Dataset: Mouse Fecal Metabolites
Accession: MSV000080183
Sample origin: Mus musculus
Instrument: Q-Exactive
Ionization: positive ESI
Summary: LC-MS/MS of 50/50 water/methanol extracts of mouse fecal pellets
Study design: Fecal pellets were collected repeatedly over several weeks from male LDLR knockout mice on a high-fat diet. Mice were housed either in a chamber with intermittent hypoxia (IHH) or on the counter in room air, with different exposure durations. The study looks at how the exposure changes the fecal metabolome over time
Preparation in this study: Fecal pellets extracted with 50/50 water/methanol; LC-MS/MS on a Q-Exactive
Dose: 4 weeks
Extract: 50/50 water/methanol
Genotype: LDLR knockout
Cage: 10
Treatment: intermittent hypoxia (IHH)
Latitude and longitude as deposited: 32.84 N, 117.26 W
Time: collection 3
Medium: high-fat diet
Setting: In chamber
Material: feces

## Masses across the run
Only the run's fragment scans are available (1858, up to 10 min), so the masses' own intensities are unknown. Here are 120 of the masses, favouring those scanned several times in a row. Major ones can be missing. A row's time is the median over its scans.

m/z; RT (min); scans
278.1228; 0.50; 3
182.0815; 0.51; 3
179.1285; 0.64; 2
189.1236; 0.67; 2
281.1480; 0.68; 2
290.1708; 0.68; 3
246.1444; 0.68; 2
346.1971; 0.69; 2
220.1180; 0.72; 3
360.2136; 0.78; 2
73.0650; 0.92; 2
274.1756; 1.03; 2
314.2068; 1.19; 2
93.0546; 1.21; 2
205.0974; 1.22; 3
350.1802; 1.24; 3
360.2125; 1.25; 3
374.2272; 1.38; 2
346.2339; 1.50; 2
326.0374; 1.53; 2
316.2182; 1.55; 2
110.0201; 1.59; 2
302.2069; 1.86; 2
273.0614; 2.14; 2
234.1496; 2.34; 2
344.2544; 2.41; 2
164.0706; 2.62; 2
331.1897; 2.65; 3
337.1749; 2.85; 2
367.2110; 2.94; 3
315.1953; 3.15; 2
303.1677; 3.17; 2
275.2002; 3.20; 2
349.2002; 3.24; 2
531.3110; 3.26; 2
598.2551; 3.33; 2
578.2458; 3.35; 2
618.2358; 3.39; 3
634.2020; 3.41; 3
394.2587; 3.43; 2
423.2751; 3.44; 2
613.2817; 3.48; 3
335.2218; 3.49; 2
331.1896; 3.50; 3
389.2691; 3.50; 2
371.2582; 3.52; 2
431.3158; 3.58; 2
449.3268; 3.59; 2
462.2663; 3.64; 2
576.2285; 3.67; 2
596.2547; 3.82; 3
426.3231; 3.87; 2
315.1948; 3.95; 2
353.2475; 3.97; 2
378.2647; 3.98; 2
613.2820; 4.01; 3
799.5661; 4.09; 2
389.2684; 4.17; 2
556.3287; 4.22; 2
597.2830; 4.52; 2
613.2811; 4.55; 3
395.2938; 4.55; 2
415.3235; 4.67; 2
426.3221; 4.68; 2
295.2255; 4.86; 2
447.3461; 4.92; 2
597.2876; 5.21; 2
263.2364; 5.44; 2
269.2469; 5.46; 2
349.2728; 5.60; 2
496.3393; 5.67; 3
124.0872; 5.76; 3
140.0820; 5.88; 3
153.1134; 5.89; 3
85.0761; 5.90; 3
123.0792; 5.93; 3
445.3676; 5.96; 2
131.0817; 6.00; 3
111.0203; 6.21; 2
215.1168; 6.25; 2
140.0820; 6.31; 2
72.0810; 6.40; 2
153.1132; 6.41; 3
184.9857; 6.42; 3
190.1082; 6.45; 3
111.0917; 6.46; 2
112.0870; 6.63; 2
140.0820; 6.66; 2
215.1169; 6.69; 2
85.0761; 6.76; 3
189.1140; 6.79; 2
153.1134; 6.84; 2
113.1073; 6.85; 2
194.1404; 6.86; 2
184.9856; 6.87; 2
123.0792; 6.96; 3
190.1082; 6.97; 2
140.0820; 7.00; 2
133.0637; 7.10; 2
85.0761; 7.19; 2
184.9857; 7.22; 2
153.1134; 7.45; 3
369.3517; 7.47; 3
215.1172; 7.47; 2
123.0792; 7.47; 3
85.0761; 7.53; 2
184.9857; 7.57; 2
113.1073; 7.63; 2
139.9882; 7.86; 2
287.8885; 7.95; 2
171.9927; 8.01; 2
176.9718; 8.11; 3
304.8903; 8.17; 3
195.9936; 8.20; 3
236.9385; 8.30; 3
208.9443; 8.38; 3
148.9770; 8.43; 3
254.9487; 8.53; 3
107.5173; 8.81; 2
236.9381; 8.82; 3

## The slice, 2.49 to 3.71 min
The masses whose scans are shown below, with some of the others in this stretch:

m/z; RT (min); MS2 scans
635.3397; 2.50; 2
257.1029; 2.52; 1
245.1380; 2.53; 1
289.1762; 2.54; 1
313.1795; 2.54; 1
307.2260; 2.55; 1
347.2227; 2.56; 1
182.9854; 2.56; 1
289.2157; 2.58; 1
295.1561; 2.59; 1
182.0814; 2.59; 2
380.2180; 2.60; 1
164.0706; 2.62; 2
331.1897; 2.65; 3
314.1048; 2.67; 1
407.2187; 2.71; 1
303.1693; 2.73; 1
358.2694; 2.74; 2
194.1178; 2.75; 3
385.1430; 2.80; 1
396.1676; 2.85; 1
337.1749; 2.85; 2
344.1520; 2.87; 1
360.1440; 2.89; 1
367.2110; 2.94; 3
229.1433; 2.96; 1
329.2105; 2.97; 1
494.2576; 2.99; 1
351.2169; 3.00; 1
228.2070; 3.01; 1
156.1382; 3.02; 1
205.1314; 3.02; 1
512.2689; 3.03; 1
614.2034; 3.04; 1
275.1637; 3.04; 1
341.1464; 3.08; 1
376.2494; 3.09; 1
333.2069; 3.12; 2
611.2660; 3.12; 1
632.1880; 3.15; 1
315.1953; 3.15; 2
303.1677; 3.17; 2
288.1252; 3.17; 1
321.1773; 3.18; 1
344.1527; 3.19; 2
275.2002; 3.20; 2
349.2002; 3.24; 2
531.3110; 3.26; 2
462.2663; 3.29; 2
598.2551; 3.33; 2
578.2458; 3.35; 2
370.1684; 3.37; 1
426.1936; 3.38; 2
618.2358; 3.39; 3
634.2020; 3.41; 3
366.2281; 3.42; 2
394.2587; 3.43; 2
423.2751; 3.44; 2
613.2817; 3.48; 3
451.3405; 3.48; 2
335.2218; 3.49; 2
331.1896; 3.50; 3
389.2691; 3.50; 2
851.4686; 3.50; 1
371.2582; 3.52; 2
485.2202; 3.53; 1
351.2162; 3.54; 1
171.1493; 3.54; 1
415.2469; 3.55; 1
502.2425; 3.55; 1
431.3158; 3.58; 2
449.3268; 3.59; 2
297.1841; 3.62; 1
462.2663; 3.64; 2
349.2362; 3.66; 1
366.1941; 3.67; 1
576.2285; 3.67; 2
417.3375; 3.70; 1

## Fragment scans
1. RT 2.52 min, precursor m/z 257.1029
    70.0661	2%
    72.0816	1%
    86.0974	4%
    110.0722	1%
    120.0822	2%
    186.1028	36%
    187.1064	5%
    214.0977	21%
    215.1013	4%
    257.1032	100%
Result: [M+H]+ of C13H12N4O2, probably Lumiflavin, Cc1cc2nc3c(O)nc(=O)nc-3n(C)c2cc1C. Likely class: Pteridines and derivatives.
Peaks: 70.0661 C4H8N+; 110.0722 C5H8N3+; 186.1028 C11H12N3+ (loss of C2HNO2); 214.0977 C12H12N3O+ (loss of HNCO); 257.1032 C13H13N4O2+ precursor
Structure candidates for C13H12N4O2 [M+H]+, most likely first: Lumiflavin, Cc1cc2nc3c(O)nc(=O)nc-3n(C)c2cc1C, p=80%; not listed, p=20%

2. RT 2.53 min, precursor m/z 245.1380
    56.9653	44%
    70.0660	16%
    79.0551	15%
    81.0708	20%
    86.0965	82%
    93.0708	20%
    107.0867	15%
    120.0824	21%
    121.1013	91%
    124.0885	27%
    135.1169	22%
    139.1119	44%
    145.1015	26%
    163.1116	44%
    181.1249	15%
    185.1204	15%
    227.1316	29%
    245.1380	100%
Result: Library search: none. Formula: undetermined. Small ions: 145.1015 C11H13+, 135.1169 C10H15+, 121.1013 C9H13+, 107.0867 C8H11+, 93.0708 C7H9+, 86.0965 C5H12N+, 81.0708 C6H9+, 79.0551 C6H7+, 70.0660 C4H8N+. Often a marker: 86.0965 (leucine or isoleucine immonium), 70.0660 (proline immonium); isomers are possible.

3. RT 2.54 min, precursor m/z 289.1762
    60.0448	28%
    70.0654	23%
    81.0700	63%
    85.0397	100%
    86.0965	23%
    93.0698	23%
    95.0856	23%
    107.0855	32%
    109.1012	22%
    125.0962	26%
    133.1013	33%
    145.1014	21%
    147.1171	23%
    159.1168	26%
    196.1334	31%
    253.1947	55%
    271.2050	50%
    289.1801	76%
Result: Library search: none. Formula: undetermined. Losses from the precursor: C8H13NO5 to 86.0965. Small ions: 147.1171 C11H15+, 133.1013 C10H13+, 109.1012 C8H13+, 107.0855 C8H11+, 95.0856 C7H11+, 93.0698 C7H9+, 86.0965 C5H12N+, 85.0397 C3H5N2O+, 81.0700 C6H9+, 70.0654 C4H8N+, 60.0448 C2H6NO+. Often a marker: 86.0965 (leucine or isoleucine immonium), 70.0654 (proline immonium); isomers are possible.

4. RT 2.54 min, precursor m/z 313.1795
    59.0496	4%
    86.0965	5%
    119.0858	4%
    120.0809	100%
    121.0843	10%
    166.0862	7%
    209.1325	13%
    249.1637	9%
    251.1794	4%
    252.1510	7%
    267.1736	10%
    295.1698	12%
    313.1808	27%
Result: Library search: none. Formula: undetermined. Losses from the precursor: H2O to 295.1698. Small ions: 120.0809 C8H10N+, 86.0965 C5H12N+. Often a marker: 120.0809 (phenylalanine immonium); isomers are possible.

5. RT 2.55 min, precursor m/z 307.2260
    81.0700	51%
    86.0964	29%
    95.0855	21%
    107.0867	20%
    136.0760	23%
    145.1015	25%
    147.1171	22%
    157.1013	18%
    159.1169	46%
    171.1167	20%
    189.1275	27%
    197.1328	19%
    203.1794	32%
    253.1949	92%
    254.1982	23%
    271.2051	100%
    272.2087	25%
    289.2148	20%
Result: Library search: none. Formula: undetermined. Losses from the precursor: H2O to 289.2148, 2 H2O to 271.2051, 3 H2O to 253.1949. Small ions: 159.1169 C12H15+, 147.1171 C11H15+, 145.1015 C11H13+, 107.0867 C8H11+, 95.0855 C7H11+, 86.0964 C5H12N+, 81.0700 C6H9+. Often a marker: 86.0964 (leucine or isoleucine immonium); isomers are possible.

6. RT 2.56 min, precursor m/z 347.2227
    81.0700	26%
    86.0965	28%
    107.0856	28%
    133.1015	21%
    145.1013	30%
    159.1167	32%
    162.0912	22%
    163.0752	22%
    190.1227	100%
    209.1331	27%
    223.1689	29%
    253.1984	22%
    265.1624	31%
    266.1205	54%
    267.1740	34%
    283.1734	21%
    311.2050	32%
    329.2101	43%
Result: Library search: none. Formula: undetermined. Small ions: 159.1167 C12H15+, 145.1013 C11H13+, 133.1015 C10H13+, 107.0856 C8H11+, 86.0965 C5H12N+, 81.0700 C6H9+. Often a marker: 86.0965 (leucine or isoleucine immonium); isomers are possible.

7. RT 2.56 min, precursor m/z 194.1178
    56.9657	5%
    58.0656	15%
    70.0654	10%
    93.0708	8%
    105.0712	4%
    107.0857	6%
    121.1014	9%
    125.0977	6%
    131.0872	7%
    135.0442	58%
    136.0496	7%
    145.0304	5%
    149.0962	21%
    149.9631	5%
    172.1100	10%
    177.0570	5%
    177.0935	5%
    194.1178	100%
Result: C11H16NO2+; most likely C11H15NO2 as [M+H]+. No structure assigned.
Peaks: 58.0656 C3H8N+; 70.0654 C4H8N+; 93.0708 C7H9+; 107.0857 C8H11+ (loss of C3H5NO2); 121.1014 C9H13+ (loss of C2H3NO2); 135.0442 C8H7O2+ (loss of C3H9N); 149.0962 C10H13O+ (loss of CH3NO); 194.1178 C11H16NO2+ precursor

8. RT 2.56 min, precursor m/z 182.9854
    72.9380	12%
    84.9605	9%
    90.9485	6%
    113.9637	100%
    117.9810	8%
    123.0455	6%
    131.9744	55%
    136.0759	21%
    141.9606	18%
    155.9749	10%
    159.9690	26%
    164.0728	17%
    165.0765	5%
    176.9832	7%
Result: Likely inorganic or metal-containing ion.

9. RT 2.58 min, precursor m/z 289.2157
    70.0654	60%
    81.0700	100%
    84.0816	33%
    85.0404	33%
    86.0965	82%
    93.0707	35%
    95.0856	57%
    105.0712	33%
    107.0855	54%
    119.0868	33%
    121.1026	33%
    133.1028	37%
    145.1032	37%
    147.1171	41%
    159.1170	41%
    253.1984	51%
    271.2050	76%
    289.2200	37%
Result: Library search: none. Formula: undetermined. Losses from the precursor: H2O to 271.2050. Small ions: 159.1170 C12H15+, 147.1171 C11H15+, 119.0868 C9H11+, 107.0855 C8H11+, 95.0856 C7H11+, 93.0707 C7H9+, 86.0965 C5H12N+, 85.0404 C3H5N2O+, 84.0816 C5H10N+, 81.0700 C6H9+, 70.0654 C4H8N+. Often a marker: 86.0965 (leucine or isoleucine immonium), 84.0816 (lysine or pipecolate immonium), 70.0654 (proline immonium); isomers are possible.

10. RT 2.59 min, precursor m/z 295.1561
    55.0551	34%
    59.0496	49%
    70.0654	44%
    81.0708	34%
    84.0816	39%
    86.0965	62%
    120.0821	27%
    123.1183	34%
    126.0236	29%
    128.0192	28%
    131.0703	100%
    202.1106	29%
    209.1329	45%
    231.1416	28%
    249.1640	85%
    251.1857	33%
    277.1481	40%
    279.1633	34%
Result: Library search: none. Formula: undetermined. Losses from the precursor: CH2O2 + H2O to 231.1416. Small ions: 86.0965 C5H12N+, 84.0816 C5H10N+, 81.0708 C6H9+, 70.0654 C4H8N+, 59.0496 C3H7O+, 55.0551 C4H7+. Often a marker: 86.0965 (leucine or isoleucine immonium), 84.0816 (lysine or pipecolate immonium), 70.0654 (proline immonium); isomers are possible.

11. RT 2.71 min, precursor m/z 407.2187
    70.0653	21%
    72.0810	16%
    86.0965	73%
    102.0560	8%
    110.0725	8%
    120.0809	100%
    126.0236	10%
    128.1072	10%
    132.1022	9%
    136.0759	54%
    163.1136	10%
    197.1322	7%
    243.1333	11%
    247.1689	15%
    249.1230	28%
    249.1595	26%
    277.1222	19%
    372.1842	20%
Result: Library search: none. Formula: undetermined. Small ions: 120.0809 C8H10N+, 102.0560 C4H8NO2+, 86.0965 C5H12N+, 72.0810 C4H10N+, 70.0653 C4H8N+. Often a marker: 120.0809 (phenylalanine immonium), 86.0965 (leucine or isoleucine immonium), 70.0653 (proline immonium); isomers are possible.

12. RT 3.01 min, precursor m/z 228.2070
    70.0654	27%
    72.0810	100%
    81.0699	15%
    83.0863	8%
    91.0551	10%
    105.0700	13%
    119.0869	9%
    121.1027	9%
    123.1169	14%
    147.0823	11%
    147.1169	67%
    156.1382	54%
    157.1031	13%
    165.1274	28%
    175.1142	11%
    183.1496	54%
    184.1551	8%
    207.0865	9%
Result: Ion formula probably C12H26N3O+. The call may need more than this one scan.
Peaks: 70.0654 C4H8N+; 72.0810 C4H10N+; 81.0699 C6H9+; 83.0863 C6H11+; 91.0551 C7H7+; 105.0700 C8H9+; 123.1169 C9H15+; 156.1382 C9H18NO+ (loss of C3H8N2); 183.1496 C10H19N2O+ (loss of C2H7N)

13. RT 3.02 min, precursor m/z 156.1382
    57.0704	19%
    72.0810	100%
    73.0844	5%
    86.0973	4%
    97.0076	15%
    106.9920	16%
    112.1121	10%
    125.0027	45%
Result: C9H18NO+; most likely C9H17NO as [M+H]+. No structure assigned.
Peaks: 57.0704 C4H9+ (loss of C5H9NO); 72.0810 C4H10N+ (loss of C5H8O); 86.0973 C5H12N+ (loss of C4H6O); 112.1121 C7H14N+ (loss of C2H4O)

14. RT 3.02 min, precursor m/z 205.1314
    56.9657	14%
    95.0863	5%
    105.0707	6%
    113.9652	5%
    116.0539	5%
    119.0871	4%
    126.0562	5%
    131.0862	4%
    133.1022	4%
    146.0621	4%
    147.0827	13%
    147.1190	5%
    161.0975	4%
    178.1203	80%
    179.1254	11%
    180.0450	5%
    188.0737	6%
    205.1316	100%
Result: Ion formula probably C10H18N2NaO+. This scan alone may not settle the call.
Peaks: 95.0863 C7H11+; 105.0707 C8H9+; 131.0862 C10H11+; 133.1022 C10H13+; 178.1203 C9H17NNaO+ (loss of HCN); 205.1316 C10H18N2NaO+ precursor

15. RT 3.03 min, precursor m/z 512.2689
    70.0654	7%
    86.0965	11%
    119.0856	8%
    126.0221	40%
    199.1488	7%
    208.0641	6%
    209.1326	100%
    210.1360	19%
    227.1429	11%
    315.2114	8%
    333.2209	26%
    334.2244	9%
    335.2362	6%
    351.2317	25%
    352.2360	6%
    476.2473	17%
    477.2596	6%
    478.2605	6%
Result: Ion formula probably C26H42NO7S+. Likely class: Steroids and steroid derivatives.
Peaks: 70.0654 C4H8N+; 86.0965 C5H12N+; 119.0856 C9H11+; 126.0221 C2H8NO3S+; 199.1488 C15H19+; 208.0641 C7H14NO4S+; 209.1326 C16H17+; 227.1429 C16H19O+; 315.2114 C24H27+; 333.2209 C24H29O+; 335.2362 C24H31O+; 351.2317 C24H31O2+; 476.2473 C26H38NO5S+ (loss of 2 H2O)

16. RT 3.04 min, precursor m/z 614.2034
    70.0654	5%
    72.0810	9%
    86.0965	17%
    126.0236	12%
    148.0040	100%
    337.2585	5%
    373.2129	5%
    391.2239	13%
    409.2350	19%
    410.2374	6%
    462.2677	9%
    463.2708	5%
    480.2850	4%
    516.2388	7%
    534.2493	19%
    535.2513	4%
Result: C26H41NNaO10S2+; most likely C26H41NO10S2 as [M+Na]+. No structure assigned. Another ion of the same compound would help confirm this.
Peaks: 70.0654 C4H8N+; 72.0810 C4H10N+; 86.0965 C5H12N+; 409.2350 C24H34NaO4+; 516.2388 C26H39NNaO6S+ (loss of H2O4S); 534.2493 C26H41NNaO7S+ (loss of SO3)

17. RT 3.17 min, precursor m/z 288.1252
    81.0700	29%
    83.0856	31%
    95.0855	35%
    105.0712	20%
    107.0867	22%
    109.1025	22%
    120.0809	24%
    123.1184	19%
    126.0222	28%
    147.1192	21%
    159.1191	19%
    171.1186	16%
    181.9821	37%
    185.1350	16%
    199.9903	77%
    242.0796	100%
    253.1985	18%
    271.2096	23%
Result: Ion formula probably C13H22NO4S+. The call may need more than this one scan.

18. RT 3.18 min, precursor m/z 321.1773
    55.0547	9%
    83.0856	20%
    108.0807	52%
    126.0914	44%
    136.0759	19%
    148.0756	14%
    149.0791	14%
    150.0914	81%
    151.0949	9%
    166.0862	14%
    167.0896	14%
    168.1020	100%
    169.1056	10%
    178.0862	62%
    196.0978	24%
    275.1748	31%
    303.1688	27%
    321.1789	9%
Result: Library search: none. Ranked ion formulas (unconfirmed): C12H25N4O6+, score 0.21. Small ions: 108.0807 C7H10N+, 83.0856 C6H11+, 55.0547 C4H7+.

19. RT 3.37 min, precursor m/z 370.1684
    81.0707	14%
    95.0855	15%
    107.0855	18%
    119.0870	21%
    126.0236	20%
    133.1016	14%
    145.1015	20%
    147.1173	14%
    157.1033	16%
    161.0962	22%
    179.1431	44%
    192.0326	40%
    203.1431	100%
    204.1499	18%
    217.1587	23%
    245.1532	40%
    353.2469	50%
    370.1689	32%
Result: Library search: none. Formula: undetermined. Small ions: 147.1173 C11H15+, 145.1015 C11H13+, 133.1016 C10H13+, 107.0855 C8H11+, 95.0855 C7H11+, 81.0707 C6H9+.

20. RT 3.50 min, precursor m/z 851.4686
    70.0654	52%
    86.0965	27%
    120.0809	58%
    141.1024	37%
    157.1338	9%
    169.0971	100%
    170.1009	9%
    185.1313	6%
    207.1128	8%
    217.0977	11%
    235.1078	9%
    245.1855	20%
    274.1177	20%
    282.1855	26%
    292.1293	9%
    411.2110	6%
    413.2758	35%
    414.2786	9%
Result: C43H63N8O10+; most likely C43H62N8O10 as [M+H]+. No structure assigned.
Peaks: 70.0654 C4H8N+; 86.0965 C5H12N+; 120.0809 C8H10N+; 141.1024 C7H13N2O+; 157.1338 C8H17N2O+; 169.0971 C8H13N2O2+; 185.1313 C14H17+; 207.1128 C11H15N2O2+; 217.0977 C12H13N2O2+; 235.1078 C12H15N2O3+; 245.1855 C12H25N2O3+; 274.1177 C14H16N3O3+; 282.1855 C19H24NO+
Structure candidates for C43H62N8O10 [M+H]+, most likely first: CC(C)CC(NC(=O)C(CC(C)C)NC(=O)C(C)NC(=O)C1CCCN1C(=O)C(Cc1ccccc1)NC(=O)CNC(=O)C(CO)NC(=O)C(N)Cc1ccccc1)C(=O)O (in silico), p=10%; not listed, p=90%

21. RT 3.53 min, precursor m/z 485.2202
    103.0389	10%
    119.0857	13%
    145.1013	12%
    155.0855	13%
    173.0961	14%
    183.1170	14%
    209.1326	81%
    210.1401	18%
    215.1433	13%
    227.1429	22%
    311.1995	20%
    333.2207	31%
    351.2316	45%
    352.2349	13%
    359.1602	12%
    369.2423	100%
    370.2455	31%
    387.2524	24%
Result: C24H37O8S+; most likely C24H36O8S as [M+H]+. No structure assigned. Likely class: Steroids and steroid derivatives.
Peaks: 103.0389 C4H7O3+; 119.0857 C9H11+; 145.1013 C11H13+; 155.0855 C12H11+; 173.0961 C12H13O+; 183.1170 C14H15+; 209.1326 C16H17+; 210.1401 C16H18+•; 215.1433 C15H19O+; 227.1429 C16H19O+; 311.1995 C21H27O2+; 387.2524 C24H35O4+ (loss of H2O4S)

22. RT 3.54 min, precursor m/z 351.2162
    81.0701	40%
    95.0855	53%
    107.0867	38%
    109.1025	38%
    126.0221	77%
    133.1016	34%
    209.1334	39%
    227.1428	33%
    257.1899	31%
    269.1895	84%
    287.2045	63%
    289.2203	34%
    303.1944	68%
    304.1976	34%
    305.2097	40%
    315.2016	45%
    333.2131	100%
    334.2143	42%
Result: Ion formula C20H31O5+; adduct and structure open. This scan alone may not settle the call.

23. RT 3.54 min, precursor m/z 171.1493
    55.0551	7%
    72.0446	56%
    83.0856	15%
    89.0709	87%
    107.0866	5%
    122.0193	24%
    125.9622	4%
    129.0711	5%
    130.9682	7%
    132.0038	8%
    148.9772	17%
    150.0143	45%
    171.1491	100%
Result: Tentatively 3-Cyclohexyl-1,1-dimethylurea, CN(C)C(=O)NC1CCCCC1 (C9H18N2O, [M+H]+).
Peaks: 55.0551 C4H7+; 72.0446 C3H6NO+ (loss of C6H13N); 83.0856 C6H11+ (loss of C3H8N2O); 89.0709 C3H9N2O+ (loss of C6H10); 107.0866 C8H11+; 171.1491 C9H19N2O+ precursor
Structure candidates for C9H18N2O [M+H]+, most likely first: 3-Cyclohexyl-1,1-dimethylurea, CN(C)C(=O)NC1CCCCC1, p=62%; not listed, p=38%

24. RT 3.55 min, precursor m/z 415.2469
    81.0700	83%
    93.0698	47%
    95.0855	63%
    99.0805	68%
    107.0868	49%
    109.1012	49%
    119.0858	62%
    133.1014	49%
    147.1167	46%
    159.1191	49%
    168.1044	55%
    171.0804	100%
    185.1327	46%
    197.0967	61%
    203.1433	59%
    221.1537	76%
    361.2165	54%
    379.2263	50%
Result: Ion formula probably C25H35O5+.
Peaks: 81.0700 C6H9+; 93.0698 C7H9+; 95.0855 C7H11+; 99.0805 C6H11O+; 107.0868 C8H11+; 109.1012 C8H13+; 119.0858 C9H11+; 133.1014 C10H13+; 147.1167 C11H15+; 171.0804 C12H11O+; 185.1327 C14H17+; 197.0967 C14H13O+; 203.1433 C14H19O+; 221.1537 C14H21O2+; 361.2165 C25H29O2+ (loss of 3 H2O); 379.2263 C25H31O3+ (loss of 2 H2O)

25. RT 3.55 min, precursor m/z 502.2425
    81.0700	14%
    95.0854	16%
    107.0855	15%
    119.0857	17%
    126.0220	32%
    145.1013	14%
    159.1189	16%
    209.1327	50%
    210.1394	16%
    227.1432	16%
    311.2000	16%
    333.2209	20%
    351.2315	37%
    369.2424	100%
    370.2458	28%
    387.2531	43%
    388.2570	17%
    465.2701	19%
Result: Ion formula C24H40NO8S+; adduct and structure open.

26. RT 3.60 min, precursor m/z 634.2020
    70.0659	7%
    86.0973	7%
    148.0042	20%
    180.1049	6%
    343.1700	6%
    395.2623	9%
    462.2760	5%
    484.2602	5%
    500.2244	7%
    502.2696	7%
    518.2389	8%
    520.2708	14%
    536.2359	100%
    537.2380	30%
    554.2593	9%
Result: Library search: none. Formula: undetermined. Small ions: 86.0973 C5H12N+, 70.0659 C4H8N+.

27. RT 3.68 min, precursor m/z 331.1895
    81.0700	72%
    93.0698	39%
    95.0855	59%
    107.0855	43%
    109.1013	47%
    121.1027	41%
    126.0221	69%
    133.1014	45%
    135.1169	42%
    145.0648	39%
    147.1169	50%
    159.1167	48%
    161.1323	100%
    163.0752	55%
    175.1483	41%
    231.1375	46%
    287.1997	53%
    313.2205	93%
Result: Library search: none. Formula: undetermined. Losses from the precursor: CO2 to 287.1997. Small ions: 161.1323 C12H17+, 159.1167 C12H15+, 147.1169 C11H15+, 135.1169 C10H15+, 133.1014 C10H13+, 109.1013 C8H13+, 107.0855 C8H11+, 95.0855 C7H11+, 93.0698 C7H9+, 81.0700 C6H9+.

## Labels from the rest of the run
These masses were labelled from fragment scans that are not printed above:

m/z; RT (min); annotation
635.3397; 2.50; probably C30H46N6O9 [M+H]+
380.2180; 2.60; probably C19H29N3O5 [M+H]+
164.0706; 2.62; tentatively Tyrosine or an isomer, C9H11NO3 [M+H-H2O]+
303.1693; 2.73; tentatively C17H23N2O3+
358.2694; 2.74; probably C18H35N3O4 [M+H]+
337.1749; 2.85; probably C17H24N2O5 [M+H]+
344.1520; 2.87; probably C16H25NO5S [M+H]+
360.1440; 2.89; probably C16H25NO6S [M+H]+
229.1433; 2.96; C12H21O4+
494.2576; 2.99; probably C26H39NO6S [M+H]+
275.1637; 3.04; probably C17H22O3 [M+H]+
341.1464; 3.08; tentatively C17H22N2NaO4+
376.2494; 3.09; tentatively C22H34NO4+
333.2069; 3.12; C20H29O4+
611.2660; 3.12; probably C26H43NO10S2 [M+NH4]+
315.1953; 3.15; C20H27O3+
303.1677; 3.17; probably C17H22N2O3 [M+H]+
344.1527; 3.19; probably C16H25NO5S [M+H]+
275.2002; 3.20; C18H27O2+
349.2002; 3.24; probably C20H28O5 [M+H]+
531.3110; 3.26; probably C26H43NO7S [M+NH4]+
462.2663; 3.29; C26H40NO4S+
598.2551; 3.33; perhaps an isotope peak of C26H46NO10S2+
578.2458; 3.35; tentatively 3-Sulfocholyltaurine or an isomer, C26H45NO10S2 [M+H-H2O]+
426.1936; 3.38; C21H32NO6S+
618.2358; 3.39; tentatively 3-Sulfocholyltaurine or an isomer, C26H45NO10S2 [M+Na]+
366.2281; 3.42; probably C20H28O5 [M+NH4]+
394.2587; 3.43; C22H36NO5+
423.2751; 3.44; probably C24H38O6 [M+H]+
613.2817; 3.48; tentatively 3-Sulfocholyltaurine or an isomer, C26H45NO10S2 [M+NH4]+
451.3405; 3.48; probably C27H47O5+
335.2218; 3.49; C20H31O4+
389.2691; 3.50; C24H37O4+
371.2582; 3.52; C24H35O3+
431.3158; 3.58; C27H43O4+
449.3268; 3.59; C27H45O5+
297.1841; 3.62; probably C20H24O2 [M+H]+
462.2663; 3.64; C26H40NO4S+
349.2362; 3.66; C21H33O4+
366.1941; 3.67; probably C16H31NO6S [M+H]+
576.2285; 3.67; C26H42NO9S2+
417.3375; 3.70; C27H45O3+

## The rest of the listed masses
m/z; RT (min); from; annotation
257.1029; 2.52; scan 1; likely Lumiflavin, C13H12N4O2 [M+H]+
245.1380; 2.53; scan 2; unassigned
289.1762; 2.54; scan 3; unassigned
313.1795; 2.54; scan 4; unassigned
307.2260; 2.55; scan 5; unassigned
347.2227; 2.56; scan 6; unassigned
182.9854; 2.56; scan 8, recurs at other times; probably an inorganic or metal-containing ion (perhaps background, or a peak's tail)
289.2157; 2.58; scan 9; unassigned
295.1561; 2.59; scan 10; unassigned
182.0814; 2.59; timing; probably [M+H]+ of the molecule that gives 164.0706 (tentatively Tyrosine or an isomer)
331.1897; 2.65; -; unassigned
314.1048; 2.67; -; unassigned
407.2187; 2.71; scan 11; unassigned
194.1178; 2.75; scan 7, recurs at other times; probably C11H15NO2 [M+H]+ (perhaps background, or a peak's tail)
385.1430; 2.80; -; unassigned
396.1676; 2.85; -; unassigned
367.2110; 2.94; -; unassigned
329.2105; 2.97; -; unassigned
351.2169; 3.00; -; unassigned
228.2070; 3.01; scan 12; tentatively C12H26N3O+
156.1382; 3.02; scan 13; probably C9H17NO [M+H]+
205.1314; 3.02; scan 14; tentatively C10H18N2NaO+
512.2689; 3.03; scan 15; tentatively C26H42NO7S+
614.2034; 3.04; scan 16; probably C26H41NO10S2 [M+Na]+
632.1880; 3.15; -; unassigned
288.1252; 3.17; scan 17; tentatively C13H22NO4S+
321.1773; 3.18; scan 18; unassigned
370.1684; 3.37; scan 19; unassigned
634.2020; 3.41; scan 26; unassigned
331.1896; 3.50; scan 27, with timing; probably [M+H-H2O]+ of the molecule that gives 366.2281 (C20H28O5)
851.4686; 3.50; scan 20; probably C43H62N8O10 [M+H]+
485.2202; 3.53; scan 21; probably C24H36O8S [M+H]+
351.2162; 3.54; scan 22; probably C20H31O5+
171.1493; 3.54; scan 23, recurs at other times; tentatively 3-Cyclohexyl-1,1-dimethylurea, C9H18N2O [M+H]+ (perhaps background, or a peak's tail)
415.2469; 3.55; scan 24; tentatively C25H35O5+
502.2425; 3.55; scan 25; probably C24H40NO8S+

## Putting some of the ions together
- At 2.62 min, 2 masses probably come from one molecule, tentatively Tyrosine or an isomer (C9H11NO3): 164.0706 [M+H-H2O]+ and 182.0814 [M+H]+.
- At 3.42 min, 2 masses probably come from one molecule, C20H28O5: 366.2281 [M+NH4]+ and 331.1896 [M+H-H2O]+.